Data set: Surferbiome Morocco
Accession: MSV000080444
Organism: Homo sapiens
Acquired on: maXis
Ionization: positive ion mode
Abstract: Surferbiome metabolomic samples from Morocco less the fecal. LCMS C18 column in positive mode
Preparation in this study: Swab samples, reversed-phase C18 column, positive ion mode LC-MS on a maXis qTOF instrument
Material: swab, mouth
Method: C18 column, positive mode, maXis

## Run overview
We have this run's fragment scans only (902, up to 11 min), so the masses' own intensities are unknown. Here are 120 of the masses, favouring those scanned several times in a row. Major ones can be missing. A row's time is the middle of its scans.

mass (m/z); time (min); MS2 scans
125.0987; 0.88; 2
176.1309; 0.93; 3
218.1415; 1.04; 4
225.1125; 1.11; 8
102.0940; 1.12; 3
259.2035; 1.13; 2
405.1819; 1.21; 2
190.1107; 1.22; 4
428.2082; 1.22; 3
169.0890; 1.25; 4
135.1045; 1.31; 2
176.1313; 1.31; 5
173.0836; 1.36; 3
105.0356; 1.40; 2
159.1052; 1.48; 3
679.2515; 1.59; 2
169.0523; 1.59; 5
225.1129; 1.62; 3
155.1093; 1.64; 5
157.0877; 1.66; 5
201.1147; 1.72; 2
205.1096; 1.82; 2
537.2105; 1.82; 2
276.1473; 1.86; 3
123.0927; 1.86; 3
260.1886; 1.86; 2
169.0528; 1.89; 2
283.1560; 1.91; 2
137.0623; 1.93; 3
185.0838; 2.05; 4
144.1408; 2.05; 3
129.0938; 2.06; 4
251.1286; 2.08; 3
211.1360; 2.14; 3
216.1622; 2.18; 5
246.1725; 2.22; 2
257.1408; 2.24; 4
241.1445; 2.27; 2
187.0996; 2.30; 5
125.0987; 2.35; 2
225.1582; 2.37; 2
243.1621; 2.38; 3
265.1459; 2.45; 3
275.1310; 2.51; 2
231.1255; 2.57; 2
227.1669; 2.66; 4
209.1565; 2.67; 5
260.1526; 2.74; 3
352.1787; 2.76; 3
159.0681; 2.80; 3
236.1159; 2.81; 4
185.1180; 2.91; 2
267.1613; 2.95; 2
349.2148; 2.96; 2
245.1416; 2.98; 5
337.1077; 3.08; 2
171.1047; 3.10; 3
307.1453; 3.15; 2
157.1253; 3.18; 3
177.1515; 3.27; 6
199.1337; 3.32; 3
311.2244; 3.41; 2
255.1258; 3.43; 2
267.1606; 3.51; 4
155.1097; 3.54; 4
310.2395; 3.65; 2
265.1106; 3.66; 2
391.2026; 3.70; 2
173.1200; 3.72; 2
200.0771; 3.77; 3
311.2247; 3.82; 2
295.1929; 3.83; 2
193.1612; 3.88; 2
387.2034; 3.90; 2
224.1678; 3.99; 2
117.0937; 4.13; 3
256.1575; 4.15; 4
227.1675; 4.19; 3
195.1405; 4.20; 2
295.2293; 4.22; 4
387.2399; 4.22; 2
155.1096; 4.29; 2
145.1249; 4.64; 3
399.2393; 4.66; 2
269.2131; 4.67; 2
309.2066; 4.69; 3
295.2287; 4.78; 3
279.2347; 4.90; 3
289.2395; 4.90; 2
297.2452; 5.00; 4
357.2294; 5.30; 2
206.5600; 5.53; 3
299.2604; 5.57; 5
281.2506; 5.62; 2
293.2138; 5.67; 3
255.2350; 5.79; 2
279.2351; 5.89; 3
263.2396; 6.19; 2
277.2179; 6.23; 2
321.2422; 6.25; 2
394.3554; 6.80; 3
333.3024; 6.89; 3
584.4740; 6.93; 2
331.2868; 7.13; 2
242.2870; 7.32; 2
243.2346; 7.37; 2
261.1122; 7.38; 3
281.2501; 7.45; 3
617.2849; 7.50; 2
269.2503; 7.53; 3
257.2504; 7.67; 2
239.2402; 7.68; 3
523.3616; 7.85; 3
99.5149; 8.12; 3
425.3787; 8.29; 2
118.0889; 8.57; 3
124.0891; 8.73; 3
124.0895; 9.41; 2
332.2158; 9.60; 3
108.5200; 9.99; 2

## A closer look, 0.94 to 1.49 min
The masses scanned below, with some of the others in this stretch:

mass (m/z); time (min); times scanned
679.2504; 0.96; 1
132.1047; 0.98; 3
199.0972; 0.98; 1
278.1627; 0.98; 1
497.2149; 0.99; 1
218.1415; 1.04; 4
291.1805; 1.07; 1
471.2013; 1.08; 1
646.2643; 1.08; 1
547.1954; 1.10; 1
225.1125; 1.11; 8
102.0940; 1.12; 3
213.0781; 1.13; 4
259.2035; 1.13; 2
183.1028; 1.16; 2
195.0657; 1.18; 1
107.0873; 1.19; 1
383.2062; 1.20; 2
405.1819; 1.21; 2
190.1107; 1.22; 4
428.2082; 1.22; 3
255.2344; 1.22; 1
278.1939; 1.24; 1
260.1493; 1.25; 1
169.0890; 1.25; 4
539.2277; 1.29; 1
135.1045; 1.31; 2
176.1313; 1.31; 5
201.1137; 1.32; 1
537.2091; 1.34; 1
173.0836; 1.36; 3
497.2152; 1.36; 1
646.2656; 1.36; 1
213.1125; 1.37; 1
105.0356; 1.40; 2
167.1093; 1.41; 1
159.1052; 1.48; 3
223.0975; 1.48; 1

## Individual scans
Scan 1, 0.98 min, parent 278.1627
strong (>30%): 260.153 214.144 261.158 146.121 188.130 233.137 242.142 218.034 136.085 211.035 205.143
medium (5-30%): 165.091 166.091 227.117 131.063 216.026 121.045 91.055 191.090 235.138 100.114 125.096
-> Mass differences fit H2O to 260.153, 2 H2O to 242.142, C5H8O4 to 146.121. Ranked ion formulas (unconfirmed): C12H24NO6+, score 0.73. The first would be C12H23NO6 as [M+H]+. Under C12H24NO6+: assigned ions: 260.153 C12H22NO5+, 242.142 C12H20NO4+, 214.144 C11H20NO3+, 205.143 C10H21O4+, 188.130 C9H18NO3+, 165.091 C10H13O2+, 125.096 C8H13O+, 100.114 C6H14N+, 91.055 C7H7+.

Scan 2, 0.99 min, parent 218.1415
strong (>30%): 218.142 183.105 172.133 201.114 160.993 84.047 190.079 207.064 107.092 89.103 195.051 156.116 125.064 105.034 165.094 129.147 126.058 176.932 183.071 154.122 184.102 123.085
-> Ion formula probably C10H20NO4+. Much of the strong signal is not assigned to this ion.

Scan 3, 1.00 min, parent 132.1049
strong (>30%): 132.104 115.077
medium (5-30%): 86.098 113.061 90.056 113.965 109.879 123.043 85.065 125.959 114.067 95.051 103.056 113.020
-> Mass differences fit NH3 to 115.077. Fragments with one fitting formula: 90.056 C3H8NO2+, 86.098 C5H12N+. Often a marker: 86.098 (leucine or isoleucine immonium); isomers are possible.

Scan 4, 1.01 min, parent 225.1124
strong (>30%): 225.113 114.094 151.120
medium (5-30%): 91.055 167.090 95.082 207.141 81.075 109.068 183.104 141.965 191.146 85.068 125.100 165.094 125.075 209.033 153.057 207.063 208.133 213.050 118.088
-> Mass differences fit C2H2O to 183.104. Fragments with one fitting formula: 118.088 C5H12NO2+, 114.094 C6H12NO+, 91.055 C7H7+. Often a marker: 91.055 (benzyl or tropylium); isomers are possible.

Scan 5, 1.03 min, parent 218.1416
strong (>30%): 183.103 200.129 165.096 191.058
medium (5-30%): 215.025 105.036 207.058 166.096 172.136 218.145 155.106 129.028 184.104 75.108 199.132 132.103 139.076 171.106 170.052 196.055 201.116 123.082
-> Ion formula probably C10H20NO4+. Much of the strong signal is not assigned to this ion.

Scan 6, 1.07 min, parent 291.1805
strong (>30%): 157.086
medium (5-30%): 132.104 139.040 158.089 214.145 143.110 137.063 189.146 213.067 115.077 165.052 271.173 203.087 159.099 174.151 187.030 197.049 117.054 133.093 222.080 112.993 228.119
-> Tentatively 2-(2-Ethoxyethoxy)ethanol, CCOCCOCCO (C6H14O3, [2M+Na]+). Another ion of the same compound would help confirm this. Estimated probability 0.67.
Assigned peaks:
117.054 = C5H9O3+
115.077 = C6H11O2+

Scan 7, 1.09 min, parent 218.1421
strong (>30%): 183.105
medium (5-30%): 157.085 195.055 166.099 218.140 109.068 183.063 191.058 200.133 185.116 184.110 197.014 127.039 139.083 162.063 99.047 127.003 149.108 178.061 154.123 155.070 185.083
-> Ion formula probably C10H20NO4+. A better scan would help confirm this.

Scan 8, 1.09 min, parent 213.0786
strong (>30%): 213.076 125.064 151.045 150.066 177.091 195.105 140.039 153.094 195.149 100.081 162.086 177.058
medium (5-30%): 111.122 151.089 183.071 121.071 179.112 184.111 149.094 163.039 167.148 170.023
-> Ion formula probably C10H13O5+. A better scan would help confirm this. Much of the strong signal is not assigned to this ion.

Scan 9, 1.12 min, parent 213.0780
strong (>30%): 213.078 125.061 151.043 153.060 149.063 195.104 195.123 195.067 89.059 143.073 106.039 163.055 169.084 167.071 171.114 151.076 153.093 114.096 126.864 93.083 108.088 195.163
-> Ion formula probably C10H13O5+. Much of the strong signal is not assigned to this ion.

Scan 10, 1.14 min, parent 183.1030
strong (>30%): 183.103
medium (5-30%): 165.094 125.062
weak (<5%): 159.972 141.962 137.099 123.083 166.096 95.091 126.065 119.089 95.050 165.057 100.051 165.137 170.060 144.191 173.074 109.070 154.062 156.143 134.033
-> Ion formula C10H15O3+; adduct and structure open.

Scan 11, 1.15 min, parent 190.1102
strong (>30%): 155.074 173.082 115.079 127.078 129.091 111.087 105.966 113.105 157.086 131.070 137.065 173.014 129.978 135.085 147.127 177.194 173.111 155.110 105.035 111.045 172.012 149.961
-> Ion formula probably C8H16NO4+. A better scan would help confirm this. Much of the strong signal is not assigned to this ion.

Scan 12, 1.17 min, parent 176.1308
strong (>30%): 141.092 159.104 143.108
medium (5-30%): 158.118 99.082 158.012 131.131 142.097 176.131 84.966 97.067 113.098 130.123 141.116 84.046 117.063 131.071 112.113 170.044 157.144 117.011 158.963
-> Ion C8H18NO3+, likely [M+H]+ of C8H17NO3; structure open. Estimated probability 0.77.
Assigned peaks:
176.131 = C8H18NO3+ precursor
159.104 = C8H15O3+ (loss of NH3)
158.118 = C8H16NO2+ (loss of H2O)
141.092 = C8H13O2+ (loss of H2O + NH3)
131.071 = C6H11O3+ (loss of C2H7N)
130.123 = C7H16NO+ (loss of CH2O2)
113.098 = C7H13O+ (loss of CH5NO2)
112.113 = C7H14N+ (loss of CH2O2 + H2O)
99.082 = C6H11O+ (loss of C2H7NO2)
84.046 = C4H6NO+

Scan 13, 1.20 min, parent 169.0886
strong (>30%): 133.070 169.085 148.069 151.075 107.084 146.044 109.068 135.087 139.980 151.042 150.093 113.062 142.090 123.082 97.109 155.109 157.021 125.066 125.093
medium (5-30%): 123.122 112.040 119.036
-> Ion formula probably C9H13O3+. A better scan would help confirm this. Much of the strong signal is not assigned to this ion.

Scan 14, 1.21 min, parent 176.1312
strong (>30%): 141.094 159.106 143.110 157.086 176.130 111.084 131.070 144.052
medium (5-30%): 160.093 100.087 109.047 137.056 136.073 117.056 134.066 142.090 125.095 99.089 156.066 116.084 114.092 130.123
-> Ion formula C8H18NO3+; adduct and structure open. A better scan would help confirm this.

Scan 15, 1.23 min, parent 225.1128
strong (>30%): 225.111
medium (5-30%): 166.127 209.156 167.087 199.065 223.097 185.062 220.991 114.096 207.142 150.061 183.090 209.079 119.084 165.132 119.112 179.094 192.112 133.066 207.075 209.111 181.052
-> Ion formula probably C10H18NaO4+. This spectrum alone may not be enough to confirm it.

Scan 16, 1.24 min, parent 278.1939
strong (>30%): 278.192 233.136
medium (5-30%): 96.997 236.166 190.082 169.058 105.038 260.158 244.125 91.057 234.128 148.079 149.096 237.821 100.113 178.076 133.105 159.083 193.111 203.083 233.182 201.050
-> Ion formula probably C20H24N+. A better scan would help confirm this. Much of the strong signal is not assigned to this ion.

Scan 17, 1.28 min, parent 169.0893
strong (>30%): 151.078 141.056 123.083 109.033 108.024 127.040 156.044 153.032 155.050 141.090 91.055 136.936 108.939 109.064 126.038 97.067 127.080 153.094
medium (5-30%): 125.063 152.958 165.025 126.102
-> Mass differences fit H2O to 151.078, C2H2O to 127.080, CH2O2 to 123.083. Fragments with one fitting formula: 91.055 C7H7+. Often a marker: 91.055 (benzyl or tropylium); isomers are possible.

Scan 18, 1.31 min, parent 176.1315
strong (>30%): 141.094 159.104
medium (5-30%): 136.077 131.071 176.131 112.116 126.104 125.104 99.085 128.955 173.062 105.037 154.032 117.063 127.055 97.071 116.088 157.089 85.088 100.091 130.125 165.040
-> Mass differences fit NH3 to 159.104, H2O + NH3 to 141.094, CH2O2 + H2O to 112.116.

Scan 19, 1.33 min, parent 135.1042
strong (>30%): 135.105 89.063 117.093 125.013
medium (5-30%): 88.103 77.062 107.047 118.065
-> Mass differences fit H2O to 117.093, C2H6O to 89.063. Fragments with one fitting formula: 117.093 C6H13O2+, 77.062 C3H9O2+.

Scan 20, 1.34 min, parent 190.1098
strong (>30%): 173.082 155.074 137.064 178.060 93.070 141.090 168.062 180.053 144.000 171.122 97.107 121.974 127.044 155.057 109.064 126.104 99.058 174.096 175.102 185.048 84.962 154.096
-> Mass differences fit H2O + NH3 to 155.074.

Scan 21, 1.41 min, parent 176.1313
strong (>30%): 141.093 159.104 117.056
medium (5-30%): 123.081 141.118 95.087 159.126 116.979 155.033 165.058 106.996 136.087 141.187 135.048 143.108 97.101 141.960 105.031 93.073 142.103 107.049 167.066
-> Ion formula C8H18NO3+; adduct and structure open. A better scan would help confirm this.

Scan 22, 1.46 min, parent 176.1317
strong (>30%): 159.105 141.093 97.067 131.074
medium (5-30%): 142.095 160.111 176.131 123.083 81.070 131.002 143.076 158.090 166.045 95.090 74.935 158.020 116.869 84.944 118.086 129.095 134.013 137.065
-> Mass differences fit NH3 to 159.105, H2O + NH3 to 141.093, C2H7N to 131.074.

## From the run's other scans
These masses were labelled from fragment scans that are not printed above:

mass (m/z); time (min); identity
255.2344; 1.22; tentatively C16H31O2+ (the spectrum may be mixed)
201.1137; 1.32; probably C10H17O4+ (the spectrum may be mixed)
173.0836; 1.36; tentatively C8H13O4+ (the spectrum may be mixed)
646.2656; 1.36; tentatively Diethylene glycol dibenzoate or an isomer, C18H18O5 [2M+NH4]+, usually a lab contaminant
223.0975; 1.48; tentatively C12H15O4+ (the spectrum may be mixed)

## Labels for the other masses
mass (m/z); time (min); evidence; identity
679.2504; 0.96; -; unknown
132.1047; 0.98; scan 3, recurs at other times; unknown (perhaps background, or a peak's tail)
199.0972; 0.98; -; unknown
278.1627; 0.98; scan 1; unknown
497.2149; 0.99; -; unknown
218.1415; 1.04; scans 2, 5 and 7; tentatively C10H20NO4+ (the spectrum may be mixed)
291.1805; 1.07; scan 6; tentatively 2-(2-Ethoxyethoxy)ethanol, C6H14O3 [2M+Na]+, usually a lab contaminant
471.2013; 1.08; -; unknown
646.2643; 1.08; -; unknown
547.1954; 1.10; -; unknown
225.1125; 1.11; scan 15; tentatively C10H18NaO4+
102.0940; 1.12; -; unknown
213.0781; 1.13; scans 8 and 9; tentatively C10H13O5+ (the spectrum may be mixed)
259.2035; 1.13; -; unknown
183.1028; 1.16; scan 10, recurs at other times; probably C10H15O3+ (perhaps background, or a peak's tail)
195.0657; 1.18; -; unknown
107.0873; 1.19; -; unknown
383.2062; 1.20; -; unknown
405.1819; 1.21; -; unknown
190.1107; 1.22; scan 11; tentatively C8H16NO4+ (the spectrum may be mixed)
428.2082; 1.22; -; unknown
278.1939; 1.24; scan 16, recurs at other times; tentatively C20H24N+ (the spectrum may be mixed) (perhaps background, or a peak's tail)
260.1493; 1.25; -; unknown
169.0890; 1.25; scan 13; tentatively C9H13O3+ (the spectrum may be mixed)
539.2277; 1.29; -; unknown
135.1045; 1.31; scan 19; unknown
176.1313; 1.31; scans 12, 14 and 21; probably C8H17NO3 [M+H]+
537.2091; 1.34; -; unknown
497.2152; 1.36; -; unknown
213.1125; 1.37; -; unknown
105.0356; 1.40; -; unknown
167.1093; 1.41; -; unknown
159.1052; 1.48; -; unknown